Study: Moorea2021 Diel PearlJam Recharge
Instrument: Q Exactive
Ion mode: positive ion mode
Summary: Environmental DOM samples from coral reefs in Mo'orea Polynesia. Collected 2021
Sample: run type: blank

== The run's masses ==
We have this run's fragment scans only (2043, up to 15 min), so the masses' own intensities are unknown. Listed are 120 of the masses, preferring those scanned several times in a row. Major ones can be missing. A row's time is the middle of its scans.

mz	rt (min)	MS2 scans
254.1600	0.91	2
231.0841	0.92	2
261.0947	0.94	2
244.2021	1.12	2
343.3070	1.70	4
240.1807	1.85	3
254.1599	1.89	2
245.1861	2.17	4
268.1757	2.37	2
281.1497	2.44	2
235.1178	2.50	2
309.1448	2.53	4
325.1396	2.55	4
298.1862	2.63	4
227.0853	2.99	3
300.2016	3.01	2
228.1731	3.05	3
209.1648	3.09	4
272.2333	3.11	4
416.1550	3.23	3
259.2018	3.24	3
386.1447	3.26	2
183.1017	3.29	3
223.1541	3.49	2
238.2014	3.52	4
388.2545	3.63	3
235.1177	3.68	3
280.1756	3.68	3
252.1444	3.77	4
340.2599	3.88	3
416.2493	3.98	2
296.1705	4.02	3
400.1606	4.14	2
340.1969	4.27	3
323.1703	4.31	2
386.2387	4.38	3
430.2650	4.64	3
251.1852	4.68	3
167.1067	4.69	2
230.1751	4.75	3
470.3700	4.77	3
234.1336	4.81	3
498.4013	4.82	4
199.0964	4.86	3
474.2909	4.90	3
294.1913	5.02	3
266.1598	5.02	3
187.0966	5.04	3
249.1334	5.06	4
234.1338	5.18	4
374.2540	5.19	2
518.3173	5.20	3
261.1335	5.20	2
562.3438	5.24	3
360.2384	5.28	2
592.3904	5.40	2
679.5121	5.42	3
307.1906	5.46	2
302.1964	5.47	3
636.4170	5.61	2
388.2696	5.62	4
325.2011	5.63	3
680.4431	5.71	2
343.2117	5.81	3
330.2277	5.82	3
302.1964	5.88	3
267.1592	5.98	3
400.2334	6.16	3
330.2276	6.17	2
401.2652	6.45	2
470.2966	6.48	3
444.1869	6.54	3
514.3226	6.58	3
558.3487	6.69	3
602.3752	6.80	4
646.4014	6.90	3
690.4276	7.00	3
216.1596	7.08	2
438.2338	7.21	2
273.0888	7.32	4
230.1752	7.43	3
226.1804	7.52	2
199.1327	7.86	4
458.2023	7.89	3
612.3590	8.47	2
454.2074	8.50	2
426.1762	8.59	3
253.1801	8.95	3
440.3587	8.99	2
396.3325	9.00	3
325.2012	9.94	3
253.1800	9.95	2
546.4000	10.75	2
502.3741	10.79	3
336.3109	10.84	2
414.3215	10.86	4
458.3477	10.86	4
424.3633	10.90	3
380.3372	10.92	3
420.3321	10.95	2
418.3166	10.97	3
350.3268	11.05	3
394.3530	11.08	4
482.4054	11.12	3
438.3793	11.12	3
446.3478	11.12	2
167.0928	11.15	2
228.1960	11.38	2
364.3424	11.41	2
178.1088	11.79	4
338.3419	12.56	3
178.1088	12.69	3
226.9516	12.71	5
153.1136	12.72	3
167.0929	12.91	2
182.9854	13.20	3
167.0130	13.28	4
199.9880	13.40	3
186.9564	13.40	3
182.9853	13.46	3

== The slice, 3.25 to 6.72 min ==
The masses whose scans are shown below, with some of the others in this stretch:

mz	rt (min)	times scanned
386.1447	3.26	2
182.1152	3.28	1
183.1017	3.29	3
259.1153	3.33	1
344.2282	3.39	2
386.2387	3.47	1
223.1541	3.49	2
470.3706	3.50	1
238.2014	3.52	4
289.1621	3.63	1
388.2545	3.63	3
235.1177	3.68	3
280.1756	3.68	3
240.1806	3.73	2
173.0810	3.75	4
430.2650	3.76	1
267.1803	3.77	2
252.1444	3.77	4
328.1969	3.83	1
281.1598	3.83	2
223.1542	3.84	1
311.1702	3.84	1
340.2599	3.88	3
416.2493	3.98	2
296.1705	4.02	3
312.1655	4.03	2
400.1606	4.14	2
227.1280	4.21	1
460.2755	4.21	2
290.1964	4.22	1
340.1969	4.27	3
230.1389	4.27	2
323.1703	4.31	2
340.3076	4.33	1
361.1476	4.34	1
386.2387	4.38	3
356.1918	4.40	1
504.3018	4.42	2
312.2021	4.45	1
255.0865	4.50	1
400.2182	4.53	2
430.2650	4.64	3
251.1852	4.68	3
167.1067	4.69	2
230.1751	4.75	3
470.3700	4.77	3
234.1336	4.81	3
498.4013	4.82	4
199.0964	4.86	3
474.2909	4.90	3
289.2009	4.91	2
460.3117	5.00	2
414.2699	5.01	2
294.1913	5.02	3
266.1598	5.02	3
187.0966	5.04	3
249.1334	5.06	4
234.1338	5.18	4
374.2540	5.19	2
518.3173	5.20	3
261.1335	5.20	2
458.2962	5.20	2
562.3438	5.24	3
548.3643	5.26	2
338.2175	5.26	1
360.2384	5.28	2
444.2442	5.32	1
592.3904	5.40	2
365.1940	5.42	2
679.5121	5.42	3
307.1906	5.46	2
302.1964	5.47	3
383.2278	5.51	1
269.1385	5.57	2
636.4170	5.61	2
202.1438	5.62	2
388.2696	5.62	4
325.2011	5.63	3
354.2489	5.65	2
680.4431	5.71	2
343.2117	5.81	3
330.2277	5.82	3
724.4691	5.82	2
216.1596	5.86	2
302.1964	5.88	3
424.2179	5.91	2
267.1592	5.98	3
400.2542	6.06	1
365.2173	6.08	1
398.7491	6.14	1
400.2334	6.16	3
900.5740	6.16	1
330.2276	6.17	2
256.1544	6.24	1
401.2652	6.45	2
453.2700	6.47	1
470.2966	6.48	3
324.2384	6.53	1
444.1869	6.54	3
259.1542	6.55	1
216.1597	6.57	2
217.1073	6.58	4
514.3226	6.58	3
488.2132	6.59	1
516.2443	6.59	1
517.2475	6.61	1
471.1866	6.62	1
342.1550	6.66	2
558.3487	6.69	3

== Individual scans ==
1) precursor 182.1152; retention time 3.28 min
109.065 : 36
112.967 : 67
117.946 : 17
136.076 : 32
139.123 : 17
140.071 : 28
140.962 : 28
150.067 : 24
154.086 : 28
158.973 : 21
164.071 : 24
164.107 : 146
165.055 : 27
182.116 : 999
Composition C8H17NNaO2+; not identified further. Another ion of the same compound would help confirm this.

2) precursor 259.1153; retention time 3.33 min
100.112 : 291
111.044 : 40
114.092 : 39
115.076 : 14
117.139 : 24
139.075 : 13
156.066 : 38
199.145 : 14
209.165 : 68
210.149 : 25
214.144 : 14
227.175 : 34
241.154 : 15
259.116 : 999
Best ion formula, uncertain: C10H20NaO6+.

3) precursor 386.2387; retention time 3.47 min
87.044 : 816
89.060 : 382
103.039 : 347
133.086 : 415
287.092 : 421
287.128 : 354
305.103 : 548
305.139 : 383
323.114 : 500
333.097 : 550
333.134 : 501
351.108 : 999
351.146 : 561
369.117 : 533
C16H36NO9+; most likely C16H32O9 as [M+NH4]+. No structure assigned. Some main peaks are unassigned, so the spectrum may be mixed.

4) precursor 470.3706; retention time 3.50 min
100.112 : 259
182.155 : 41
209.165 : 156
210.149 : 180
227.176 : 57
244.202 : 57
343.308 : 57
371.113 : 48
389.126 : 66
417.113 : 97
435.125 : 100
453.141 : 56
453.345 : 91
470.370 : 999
C24H48N5O4+; most likely C24H47N5O4 as [M+H]+. No structure assigned.
Annotated peaks:
470.370 = C24H48N5O4+ precursor
453.345 = C24H45N4O4+
343.308 = C18H39N4O2+
244.202 = C12H26N3O2+
227.176 = C12H23N2O2+
210.149 = C12H20NO2+
209.165 = C12H21N2O+
182.155 = C11H20NO+
100.112 = C6H14N+

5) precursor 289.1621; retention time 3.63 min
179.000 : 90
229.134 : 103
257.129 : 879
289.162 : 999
Composition C12H26NaO6+; not identified further. Another ion of the same compound would help confirm this.

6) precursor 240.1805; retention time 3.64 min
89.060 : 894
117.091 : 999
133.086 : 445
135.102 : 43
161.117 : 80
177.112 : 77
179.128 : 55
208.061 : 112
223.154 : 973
Tentatively 3,6,9,12-Tetraoxatetradecan-1-ol, CCOCCOCCOCCOCCO (C10H22O5, [M+NH4]+).
Chance of each structure for C10H22O5 [M+NH4]+:
0.69 3,6,9,12-Tetraoxatetradecan-1-ol, CCOCCOCCOCCOCCO
0.31 other
Annotated peaks:
223.154 = C10H23O5+
179.128 = C8H19O4+
177.112 = C8H17O4+
161.117 = C8H17O3+
135.102 = C6H15O3+
117.091 = C6H13O2+
89.060 = C4H9O2+

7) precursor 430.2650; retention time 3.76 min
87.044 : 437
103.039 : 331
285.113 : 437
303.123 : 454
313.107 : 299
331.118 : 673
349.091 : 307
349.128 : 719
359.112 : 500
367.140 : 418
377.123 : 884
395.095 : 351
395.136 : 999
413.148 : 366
C18H40NO10+; most likely C18H36O10 as [M+NH4]+. No structure assigned. Some main peaks are unassigned, so the spectrum may be mixed.

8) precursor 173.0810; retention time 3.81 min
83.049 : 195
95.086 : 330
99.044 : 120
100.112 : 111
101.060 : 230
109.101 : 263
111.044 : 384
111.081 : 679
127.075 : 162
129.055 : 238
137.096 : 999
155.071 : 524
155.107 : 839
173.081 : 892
Composition C8H13O4+; not identified further. Possibly formed in the source.
Annotated peaks:
173.081 = C8H13O4+ precursor
155.071 = C8H11O3+
129.055 = C6H9O3+
127.075 = C7H11O2+
111.081 = C7H11O+
111.044 = C6H7O2+
101.060 = C5H9O2+
99.044 = C5H7O2+
95.086 = C7H11+
83.049 = C5H7O+

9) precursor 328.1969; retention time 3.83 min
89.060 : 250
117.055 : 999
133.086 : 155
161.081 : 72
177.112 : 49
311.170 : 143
[M+NH4]+ of C13H26O8, probably COC(=O)COCCOCCOCCOCCOCCO.
Chance of each structure for C13H26O8 [M+NH4]+:
0.73 COC(=O)COCCOCCOCCOCCOCCO
0.27 other
Annotated peaks:
311.170 = C13H27O8+
177.112 = C8H17O4+ from *CCOCCOCCOCCO
161.081 = C7H13O4+
133.086 = C6H13O3+ from *CCOCCOCCO
117.055 = C5H9O3+
89.060 = C4H9O2+ from *CCOCCO

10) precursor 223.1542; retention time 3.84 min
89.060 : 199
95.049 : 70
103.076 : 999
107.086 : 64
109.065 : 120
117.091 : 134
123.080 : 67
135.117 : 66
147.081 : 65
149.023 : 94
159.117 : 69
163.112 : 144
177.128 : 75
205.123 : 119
[M+H]+ of C10H22O5; a weak lead is Tetraglyme, COCCOCCOCCOCCOC or something close to it.
Chance of each structure for C10H22O5 [M+H]+:
0.19 Tetraglyme, COCCOCCOCCOCCOC
0.81 other
Annotated peaks:
123.080 = C8H11O+
117.091 = C6H13O2+
109.065 = C7H9O+
107.086 = C8H11+
103.076 = C5H11O2+
95.049 = C6H7O+
89.060 = C4H9O2+

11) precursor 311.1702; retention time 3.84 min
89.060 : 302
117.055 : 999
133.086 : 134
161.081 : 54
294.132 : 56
Comes out with scan 9, and together they fit one molecule, C13H26O8, as [M+NH4]+ there and [M+H]+ here. Tentatively COC(=O)COCCOCCOCCOCCOCCO (C13H26O8, [M+H]+).
Chance of each structure for C13H26O8 [M+H]+:
0.62 COC(=O)COCCOCCOCCOCCOCCO
0.38 other
Annotated peaks:
161.081 = C7H13O4+
133.086 = C6H13O3+
117.055 = C5H9O3+
89.060 = C4H9O2+

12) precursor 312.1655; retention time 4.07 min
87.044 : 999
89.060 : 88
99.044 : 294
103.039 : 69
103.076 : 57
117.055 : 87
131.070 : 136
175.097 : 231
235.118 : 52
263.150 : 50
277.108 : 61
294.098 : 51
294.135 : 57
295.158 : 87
C12H26NO8+; most likely C12H22O8 as [M+NH4]+. No structure assigned.
Annotated peaks:
235.118 = C10H19O6+
175.097 = C8H15O4+
131.070 = C6H11O3+
117.055 = C5H9O3+
103.076 = C5H11O2+
103.039 = C4H7O3+
99.044 = C5H7O2+
89.060 = C4H9O2+
87.044 = C4H7O2+

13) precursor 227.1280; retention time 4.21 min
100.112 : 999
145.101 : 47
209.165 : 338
Best ion formula, uncertain: C12H19O4+. This scan alone may not settle the call. Some main peaks are unassigned, so the spectrum may be mixed.

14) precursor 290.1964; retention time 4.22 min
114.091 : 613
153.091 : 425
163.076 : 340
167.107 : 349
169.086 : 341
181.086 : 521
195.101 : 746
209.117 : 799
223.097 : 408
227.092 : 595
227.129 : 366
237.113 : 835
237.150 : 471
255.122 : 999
Best ion formula, uncertain: C14H28NO5+. This scan alone may not settle the call.

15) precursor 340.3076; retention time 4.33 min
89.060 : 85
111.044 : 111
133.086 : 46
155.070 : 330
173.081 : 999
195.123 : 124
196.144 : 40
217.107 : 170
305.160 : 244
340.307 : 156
Low-mass fragments fit 111.044 C6H7O2+, 89.060 C4H9O2+.

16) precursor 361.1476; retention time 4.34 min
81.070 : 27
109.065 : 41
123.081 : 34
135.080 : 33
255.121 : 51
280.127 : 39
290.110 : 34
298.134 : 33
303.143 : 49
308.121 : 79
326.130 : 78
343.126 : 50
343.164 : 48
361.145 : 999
C14H26NaO9+; most likely C14H26O9 as [M+Na]+. No structure assigned. Another ion of the same compound would help confirm this.
Annotated peaks:
361.145 = C14H26NaO9+ precursor
303.143 = C12H24NaO7+
255.121 = C11H20NaO5+
135.080 = C9H11O+
123.081 = C8H11O+
109.065 = C7H9O+
81.070 = C6H9+

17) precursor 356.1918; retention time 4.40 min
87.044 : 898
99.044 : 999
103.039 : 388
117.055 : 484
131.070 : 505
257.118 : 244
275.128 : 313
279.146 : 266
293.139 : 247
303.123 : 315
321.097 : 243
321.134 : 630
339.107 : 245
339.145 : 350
Comes out with scan 16, and together they fit one molecule, C14H26O9, as [M+Na]+ there and [M+NH4]+ here. [M+NH4]+ of C14H26O9; a weak lead is O=C(O)CCOCCOCCOCCOCCOCCC(=O)O or something close to it.

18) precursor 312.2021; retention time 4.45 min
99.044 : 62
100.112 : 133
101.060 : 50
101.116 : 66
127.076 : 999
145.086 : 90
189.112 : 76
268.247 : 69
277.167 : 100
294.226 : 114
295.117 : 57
Low-mass fragments fit 100.112 C6H14N+, 99.044 C5H7O2+. Candidate ion formulas, none certain: C13H30NO7+, score 0.17.

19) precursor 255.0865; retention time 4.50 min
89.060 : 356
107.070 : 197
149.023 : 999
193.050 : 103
Tentatively 2-[2-(2-hydroxyethoxy)ethoxycarbonyl]benzoic acid, O=C(O)c1ccccc1C(=O)OCCOCCO (C12H14O6, [M+H]+).
Chance of each structure for C12H14O6 [M+H]+:
0.57 2-[2-(2-hydroxyethoxy)ethoxycarbonyl]benzoic acid, O=C(O)c1ccccc1C(=O)OCCOCCO
0.05 bis(2-hydroxyethyl) benzene-1,2-dicarboxylate, O=C(OCCO)c1ccccc1C(=O)OCCO
0.38 other
Annotated peaks:
193.050 = C10H9O4+
149.023 = C8H5O3+
107.070 = C4H11O3+
89.060 = C4H9O2+

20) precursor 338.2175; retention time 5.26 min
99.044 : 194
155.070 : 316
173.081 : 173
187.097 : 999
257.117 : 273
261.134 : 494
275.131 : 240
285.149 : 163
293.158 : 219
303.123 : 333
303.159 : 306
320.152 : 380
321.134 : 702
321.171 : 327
Best ion formula, uncertain: C15H32NO7+. The call may need more than this one scan. Some main peaks are unassigned, so the spectrum may be mixed.

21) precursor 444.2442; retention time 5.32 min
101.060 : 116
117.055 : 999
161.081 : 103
Tentatively COC(=O)COCCOCCOCCOCCOCCOCCOCC(=O)OC (C18H34O11, [M+NH4]+). Class: Carboxylic acids and derivatives.
Chance of each structure for C18H34O11 [M+NH4]+:
0.65 COC(=O)COCCOCCOCCOCCOCCOCCOCC(=O)OC
0.09 O=C(O)CCOCCOCCOCCOCCOCCOCCOCCC(=O)O
0.26 other
Annotated peaks:
161.081 = C7H13O4+
117.055 = C5H9O3+
101.060 = C5H9O2+

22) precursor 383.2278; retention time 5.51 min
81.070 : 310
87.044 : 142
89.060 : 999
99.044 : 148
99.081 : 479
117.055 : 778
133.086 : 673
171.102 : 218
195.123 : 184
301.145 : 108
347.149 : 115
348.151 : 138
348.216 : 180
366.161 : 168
C17H35O9+; most likely C17H34O9 as [M+H]+. No structure assigned. This scan alone may not settle the call.
Annotated peaks:
195.123 = C8H19O5+
171.102 = C9H15O3+
133.086 = C6H13O3+
117.055 = C5H9O3+
99.081 = C6H11O+
99.044 = C5H7O2+
89.060 = C4H9O2+
87.044 = C4H7O2+
81.070 = C6H9+

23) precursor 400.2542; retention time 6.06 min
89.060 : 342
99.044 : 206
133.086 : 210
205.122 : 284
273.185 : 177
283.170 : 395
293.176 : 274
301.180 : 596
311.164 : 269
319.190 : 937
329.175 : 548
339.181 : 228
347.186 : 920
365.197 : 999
Best ion formula, uncertain: C17H38NO9+. Another ion of the same compound would help confirm this. Some main peaks are unassigned, so the spectrum may be mixed.

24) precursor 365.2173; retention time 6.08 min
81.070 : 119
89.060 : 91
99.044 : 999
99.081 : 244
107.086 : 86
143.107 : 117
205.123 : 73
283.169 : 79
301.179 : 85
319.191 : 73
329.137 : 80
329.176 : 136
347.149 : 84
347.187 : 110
Best ion formula, uncertain: C17H33O8+.
Annotated peaks:
143.107 = C8H15O2+
107.086 = C8H11+
99.081 = C6H11O+
99.044 = C5H7O2+
89.060 = C4H9O2+
81.070 = C6H9+

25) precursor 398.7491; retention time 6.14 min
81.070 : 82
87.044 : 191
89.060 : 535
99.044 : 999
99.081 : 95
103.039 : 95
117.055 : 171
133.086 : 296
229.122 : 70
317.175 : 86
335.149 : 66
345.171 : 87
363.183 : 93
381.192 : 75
Low-mass fragments fit 133.086 C6H13O3+, 117.055 C5H9O3+, 103.039 C4H7O3+, 99.081 C6H11O+, 99.044 C5H7O2+, 89.060 C4H9O2+, 87.044 C4H7O2+, 81.070 C6H9+.

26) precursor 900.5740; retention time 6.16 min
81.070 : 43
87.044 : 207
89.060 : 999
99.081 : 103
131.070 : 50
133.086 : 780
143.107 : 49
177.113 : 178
Best ion formula, uncertain: C40H86NO20+.
Annotated peaks:
177.113 = C8H17O4+
143.107 = C8H15O2+
133.086 = C6H13O3+
131.070 = C6H11O3+
99.081 = C6H11O+
89.060 = C4H9O2+
87.044 = C4H7O2+
81.070 = C6H9+

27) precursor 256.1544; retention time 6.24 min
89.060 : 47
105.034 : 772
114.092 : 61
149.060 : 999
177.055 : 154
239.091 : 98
C13H22NO4+; most likely C13H18O4 as [M+NH4]+. No structure assigned. Some main peaks are unassigned, so the spectrum may be mixed.

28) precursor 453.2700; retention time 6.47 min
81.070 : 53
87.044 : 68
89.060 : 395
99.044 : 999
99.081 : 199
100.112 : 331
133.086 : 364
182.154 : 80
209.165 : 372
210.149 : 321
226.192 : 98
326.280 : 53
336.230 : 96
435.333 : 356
Composition C21H41O10+; not identified further. Another ion of the same compound would help confirm this.
Annotated peaks:
133.086 = C6H13O3+
99.081 = C6H11O+
99.044 = C5H7O2+
89.060 = C4H9O2+
87.044 = C4H7O2+
81.070 = C6H9+

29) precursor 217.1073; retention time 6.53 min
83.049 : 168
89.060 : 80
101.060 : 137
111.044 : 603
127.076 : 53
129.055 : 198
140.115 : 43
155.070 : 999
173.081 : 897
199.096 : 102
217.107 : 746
Composition C10H17O5+; not identified further.
Annotated peaks:
217.107 = C10H17O5+ precursor
199.096 = C10H15O4+
173.081 = C8H13O4+
155.070 = C8H11O3+
129.055 = C6H9O3+
127.076 = C7H11O2+
111.044 = C6H7O2+
101.060 = C5H9O2+
89.060 = C4H9O2+
83.049 = C5H7O+

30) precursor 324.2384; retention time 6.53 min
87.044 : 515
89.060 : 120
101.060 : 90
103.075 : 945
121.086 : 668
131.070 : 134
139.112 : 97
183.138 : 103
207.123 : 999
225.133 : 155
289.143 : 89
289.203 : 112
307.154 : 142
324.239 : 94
C15H34NO6+; most likely C15H30O6 as [M+NH4]+. No structure assigned.
Annotated peaks:
324.239 = C15H34NO6+ precursor
225.133 = C9H21O6+
207.123 = C9H19O5+
139.112 = C9H15O+
131.070 = C6H11O3+
121.086 = C5H13O3+
103.075 = C5H11O2+
101.060 = C5H9O2+
89.060 = C4H9O2+
87.044 = C4H7O2+

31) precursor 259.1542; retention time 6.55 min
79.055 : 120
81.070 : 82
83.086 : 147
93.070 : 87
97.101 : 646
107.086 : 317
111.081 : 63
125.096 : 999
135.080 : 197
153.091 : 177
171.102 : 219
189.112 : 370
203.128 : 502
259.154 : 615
Composition C13H23O5+; not identified further.
Annotated peaks:
259.154 = C13H23O5+ precursor
203.128 = C10H19O4+
189.112 = C9H17O4+
171.102 = C9H15O3+
153.091 = C9H13O2+
135.080 = C9H11O+
125.096 = C8H13O+
111.081 = C7H11O+
107.086 = C8H11+
97.101 = C7H13+
93.070 = C7H9+
83.086 = C6H11+
81.070 = C6H9+
79.055 = C6H7+

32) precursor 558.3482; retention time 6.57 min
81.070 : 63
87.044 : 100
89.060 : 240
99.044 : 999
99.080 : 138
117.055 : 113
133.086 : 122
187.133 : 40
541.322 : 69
C25H52NO12+; most likely C25H48O12 as [M+NH4]+. No structure assigned.
Annotated peaks:
541.322 = C25H49O12+
187.133 = C10H19O3+
133.086 = C6H13O3+
117.055 = C5H9O3+
99.080 = C6H11O+
99.044 = C5H7O2+
89.060 = C4H9O2+
87.044 = C4H7O2+
81.070 = C6H9+

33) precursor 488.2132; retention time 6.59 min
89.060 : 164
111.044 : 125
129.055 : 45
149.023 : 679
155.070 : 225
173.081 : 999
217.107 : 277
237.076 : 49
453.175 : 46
C22H34NO11+; most likely C22H30O11 as [M+NH4]+. No structure assigned.
Annotated peaks:
453.175 = C22H29O10+
237.076 = C12H13O5+
217.107 = C10H17O5+
173.081 = C8H13O4+
155.070 = C8H11O3+
149.023 = C8H5O3+
129.055 = C6H9O3+
111.044 = C6H7O2+
89.060 = C4H9O2+

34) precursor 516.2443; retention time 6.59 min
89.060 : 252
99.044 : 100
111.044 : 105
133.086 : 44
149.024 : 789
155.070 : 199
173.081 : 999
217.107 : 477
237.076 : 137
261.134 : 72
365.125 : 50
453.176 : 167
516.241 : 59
C24H38NO11+; most likely C24H34O11 as [M+NH4]+. No structure assigned.
Annotated peaks:
516.241 = C24H38NO11+ precursor
453.176 = C22H29O10+
261.134 = C12H21O6+
237.076 = C12H13O5+
217.107 = C10H17O5+
173.081 = C8H13O4+
155.070 = C8H11O3+
149.024 = C8H5O3+
133.086 = C6H13O3+
111.044 = C6H7O2+
99.044 = C5H7O2+
89.060 = C4H9O2+

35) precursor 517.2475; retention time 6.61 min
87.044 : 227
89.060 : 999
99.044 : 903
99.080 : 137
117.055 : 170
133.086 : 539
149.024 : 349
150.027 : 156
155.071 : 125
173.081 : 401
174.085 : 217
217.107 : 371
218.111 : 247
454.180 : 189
C24H38NO11+; most likely C24H34O11 as [M+NH4]+. No structure assigned. What was isolated is the M+1 isotope of that ion.

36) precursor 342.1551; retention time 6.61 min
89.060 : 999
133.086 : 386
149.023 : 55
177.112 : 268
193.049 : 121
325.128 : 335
C16H24NO7+; most likely C16H20O7 as [M+NH4]+. No structure assigned. Class: Benzene and substituted derivatives.
Chance of each structure for C16H20O7 [M+NH4]+:
0.25 O=C1OCCOCCOCCOCCOC(=O)c2cccc1c2
0.24 O=C1OCCOCCOCCOCCOC(=O)c2ccccc21
0.51 other
Annotated peaks:
325.128 = C16H21O7+
193.049 = C10H9O4+
177.112 = C8H17O4+
149.023 = C8H5O3+
133.086 = C6H13O3+
89.060 = C4H9O2+

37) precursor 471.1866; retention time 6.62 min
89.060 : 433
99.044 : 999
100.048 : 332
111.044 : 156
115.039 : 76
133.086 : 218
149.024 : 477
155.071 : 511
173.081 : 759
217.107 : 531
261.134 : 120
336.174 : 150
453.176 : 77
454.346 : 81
Comes out with scan 33, and the two masses fit one molecule, C22H30O11, as [M+NH4]+ there and [M+H]+ here. The ion is then C22H31O11+.
Annotated peaks:
453.176 = C22H29O10+
261.134 = C12H21O6+
217.107 = C10H17O5+
173.081 = C8H13O4+
155.071 = C8H11O3+
149.024 = C8H5O3+
133.086 = C6H13O3+
115.039 = C5H7O3+
111.044 = C6H7O2+
99.044 = C5H7O2+
89.060 = C4H9O2+

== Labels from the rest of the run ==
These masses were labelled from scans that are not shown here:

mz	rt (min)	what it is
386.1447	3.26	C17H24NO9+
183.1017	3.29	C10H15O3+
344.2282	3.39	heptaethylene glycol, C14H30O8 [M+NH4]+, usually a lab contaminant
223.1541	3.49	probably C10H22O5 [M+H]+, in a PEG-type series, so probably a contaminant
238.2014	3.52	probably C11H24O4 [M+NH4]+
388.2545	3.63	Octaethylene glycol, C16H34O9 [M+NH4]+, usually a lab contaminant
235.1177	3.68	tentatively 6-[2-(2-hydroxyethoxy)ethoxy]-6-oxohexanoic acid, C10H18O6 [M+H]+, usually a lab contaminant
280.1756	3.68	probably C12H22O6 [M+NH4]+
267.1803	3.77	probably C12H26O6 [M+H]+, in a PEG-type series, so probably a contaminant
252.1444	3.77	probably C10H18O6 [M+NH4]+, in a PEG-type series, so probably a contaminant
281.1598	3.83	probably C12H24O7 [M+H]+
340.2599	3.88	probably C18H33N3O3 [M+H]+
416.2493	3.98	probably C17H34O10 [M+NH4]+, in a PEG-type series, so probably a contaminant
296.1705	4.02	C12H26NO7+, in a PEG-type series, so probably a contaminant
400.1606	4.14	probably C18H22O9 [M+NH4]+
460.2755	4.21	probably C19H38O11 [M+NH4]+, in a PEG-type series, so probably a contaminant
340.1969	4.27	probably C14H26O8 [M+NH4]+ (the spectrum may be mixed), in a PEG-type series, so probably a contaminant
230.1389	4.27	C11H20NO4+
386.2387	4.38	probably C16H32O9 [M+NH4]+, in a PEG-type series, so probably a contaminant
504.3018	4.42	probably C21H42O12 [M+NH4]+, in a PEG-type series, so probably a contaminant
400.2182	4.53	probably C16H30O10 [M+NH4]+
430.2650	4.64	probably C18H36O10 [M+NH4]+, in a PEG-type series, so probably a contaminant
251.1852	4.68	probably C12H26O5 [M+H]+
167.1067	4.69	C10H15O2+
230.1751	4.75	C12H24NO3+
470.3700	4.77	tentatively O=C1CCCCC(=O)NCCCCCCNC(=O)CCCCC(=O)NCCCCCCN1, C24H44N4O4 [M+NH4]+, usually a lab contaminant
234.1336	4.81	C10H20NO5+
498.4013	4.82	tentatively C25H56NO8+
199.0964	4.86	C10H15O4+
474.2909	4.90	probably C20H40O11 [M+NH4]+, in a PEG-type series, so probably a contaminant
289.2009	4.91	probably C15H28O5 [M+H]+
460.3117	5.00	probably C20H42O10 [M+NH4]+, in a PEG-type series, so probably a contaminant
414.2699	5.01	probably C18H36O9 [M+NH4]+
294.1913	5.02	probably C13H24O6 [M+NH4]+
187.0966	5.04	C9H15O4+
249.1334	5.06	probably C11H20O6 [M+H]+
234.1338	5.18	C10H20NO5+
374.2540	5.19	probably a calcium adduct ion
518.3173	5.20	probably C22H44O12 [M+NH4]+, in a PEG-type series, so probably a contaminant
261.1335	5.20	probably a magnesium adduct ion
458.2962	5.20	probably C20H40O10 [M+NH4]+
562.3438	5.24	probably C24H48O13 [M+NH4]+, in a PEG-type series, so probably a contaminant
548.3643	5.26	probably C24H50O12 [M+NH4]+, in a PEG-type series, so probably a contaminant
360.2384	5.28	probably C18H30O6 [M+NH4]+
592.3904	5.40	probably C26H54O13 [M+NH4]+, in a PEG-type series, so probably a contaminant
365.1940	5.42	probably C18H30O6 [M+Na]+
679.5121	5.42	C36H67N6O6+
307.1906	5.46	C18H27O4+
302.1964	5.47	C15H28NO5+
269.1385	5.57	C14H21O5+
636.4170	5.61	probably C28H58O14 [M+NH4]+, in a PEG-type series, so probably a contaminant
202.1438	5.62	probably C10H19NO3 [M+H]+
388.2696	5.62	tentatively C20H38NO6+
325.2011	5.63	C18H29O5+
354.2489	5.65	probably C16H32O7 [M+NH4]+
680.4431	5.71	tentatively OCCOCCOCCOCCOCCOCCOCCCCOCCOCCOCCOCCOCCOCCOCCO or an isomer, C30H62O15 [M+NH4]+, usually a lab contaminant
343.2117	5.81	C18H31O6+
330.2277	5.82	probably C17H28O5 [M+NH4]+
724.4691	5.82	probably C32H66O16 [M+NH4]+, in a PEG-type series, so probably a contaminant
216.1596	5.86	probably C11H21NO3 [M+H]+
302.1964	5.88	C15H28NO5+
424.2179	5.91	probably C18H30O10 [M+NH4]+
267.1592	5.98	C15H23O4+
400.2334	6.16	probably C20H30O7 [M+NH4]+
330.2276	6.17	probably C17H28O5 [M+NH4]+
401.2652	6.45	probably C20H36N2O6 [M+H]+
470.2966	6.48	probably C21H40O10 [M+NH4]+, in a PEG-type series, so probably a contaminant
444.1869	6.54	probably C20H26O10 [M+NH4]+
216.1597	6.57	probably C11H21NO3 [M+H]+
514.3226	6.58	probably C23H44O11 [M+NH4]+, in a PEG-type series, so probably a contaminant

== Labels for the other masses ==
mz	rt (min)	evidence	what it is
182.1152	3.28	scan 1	probably C8H17NNaO2+
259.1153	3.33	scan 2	tentatively C10H20NaO6+
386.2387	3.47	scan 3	probably C16H32O9 [M+NH4]+ (the spectrum may be mixed), in a PEG-type series, so probably a contaminant
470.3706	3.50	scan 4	probably C24H47N5O4 [M+H]+
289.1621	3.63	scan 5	probably C12H26NaO6+
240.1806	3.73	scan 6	tentatively 3,6,9,12-Tetraoxatetradecan-1-ol, C10H22O5 [M+NH4]+, usually a lab contaminant
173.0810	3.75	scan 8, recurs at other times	C8H13O4+ (perhaps background, or a peak's tail)
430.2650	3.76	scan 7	probably C18H36O10 [M+NH4]+ (the spectrum may be mixed), in a PEG-type series, so probably a contaminant
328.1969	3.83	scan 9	likely COC(=O)COCCOCCOCCOCCOCCO, C13H26O8 [M+NH4]+, usually a lab contaminant
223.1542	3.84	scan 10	tentatively Tetraglyme or an isomer, C10H22O5 [M+H]+, usually a lab contaminant
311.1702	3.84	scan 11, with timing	probably [M+H]+ of the molecule that gives 328.1969 (likely COC(=O)COCCOCCOCCOCCOCCO), usually a lab contaminant
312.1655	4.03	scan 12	probably C12H22O8 [M+NH4]+
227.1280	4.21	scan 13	tentatively C12H19O4+ (the spectrum may be mixed)
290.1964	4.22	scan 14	tentatively C14H28NO5+
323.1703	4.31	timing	probably [M+H]+ of the molecule that gives 340.1969 (C14H26O8), in a PEG-type series, so probably a contaminant
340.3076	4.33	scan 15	not assigned
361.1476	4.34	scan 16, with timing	probably [M+Na]+ of the molecule that gives 356.1918 (tentatively O=C(O)CCOCCOCCOCCOCCOCCC(=O)O or an isomer), usually a lab contaminant
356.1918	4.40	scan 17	tentatively O=C(O)CCOCCOCCOCCOCCOCCC(=O)O or an isomer, C14H26O9 [M+NH4]+, usually a lab contaminant
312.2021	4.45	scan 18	not assigned
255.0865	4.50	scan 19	tentatively 2-[2-(2-hydroxyethoxy)ethoxycarbonyl]benzoic acid, C12H14O6 [M+H]+, usually a lab contaminant
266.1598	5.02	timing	probably [M+NH4]+ of the molecule that gives 249.1334 (C11H20O6)
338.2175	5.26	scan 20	tentatively C15H32NO7+ (the spectrum may be mixed)
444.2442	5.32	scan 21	tentatively COC(=O)COCCOCCOCCOCCOCCOCCOCC(=O)OC, C18H34O11 [M+NH4]+, usually a lab contaminant
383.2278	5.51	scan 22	probably C17H34O9 [M+H]+
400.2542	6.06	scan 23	tentatively C17H38NO9+ (the spectrum may be mixed)
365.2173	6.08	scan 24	tentatively C17H33O8+
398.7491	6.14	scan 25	not assigned
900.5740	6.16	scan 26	tentatively C40H86NO20+
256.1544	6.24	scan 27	probably C13H18O4 [M+NH4]+ (the spectrum may be mixed)
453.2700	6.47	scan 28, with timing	probably [M+H]+ of the molecule that gives 470.2966 (C21H40O10), in a PEG-type series, so probably a contaminant
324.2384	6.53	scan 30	probably C15H30O6 [M+NH4]+
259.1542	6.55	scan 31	C13H23O5+
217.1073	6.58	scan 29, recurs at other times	C10H17O5+ (perhaps background, or a peak's tail)
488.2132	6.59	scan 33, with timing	probably [M+NH4]+ of the molecule that gives 471.1866 (C22H30O11)
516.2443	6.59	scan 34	probably C24H34O11 [M+NH4]+
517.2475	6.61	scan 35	perhaps an isotope peak of C24H38NO11+
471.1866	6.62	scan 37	probably C22H30O11 [M+H]+
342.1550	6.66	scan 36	probably C16H20O7 [M+NH4]+
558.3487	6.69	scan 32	probably C25H48O12 [M+NH4]+, in a PEG-type series, so probably a contaminant

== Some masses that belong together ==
- At 3.83 min, 2 masses probably come from one molecule, likely COC(=O)COCCOCCOCCOCCOCCO (C13H26O8), usually a lab contaminant: 328.1969 [M+NH4]+ and 311.1702 [M+H]+.
- At 4.27 min, 2 masses probably come from one molecule, C14H26O8, in a PEG-type series, so probably a contaminant: 340.1969 [M+NH4]+ and 323.1703 [M+H]+.
- At 4.40 min, 2 masses probably come from one molecule, tentatively O=C(O)CCOCCOCCOCCOCCOCCC(=O)O or an isomer (C14H26O9), usually a lab contaminant: 356.1918 [M+NH4]+ and 361.1476 [M+Na]+.
- At 5.06 min, 2 masses probably come from one molecule, C11H20O6: 249.1334 [M+H]+ and 266.1598 [M+NH4]+.
- At 6.48 min, 2 masses probably come from one molecule, C21H40O10, in a PEG-type series, so probably a contaminant: 470.2966 [M+NH4]+ and 453.2700 [M+H]+.
- At 6.62 min, 2 masses probably come from one molecule, C22H30O11: 471.1866 [M+H]+ and 488.2132 [M+NH4]+.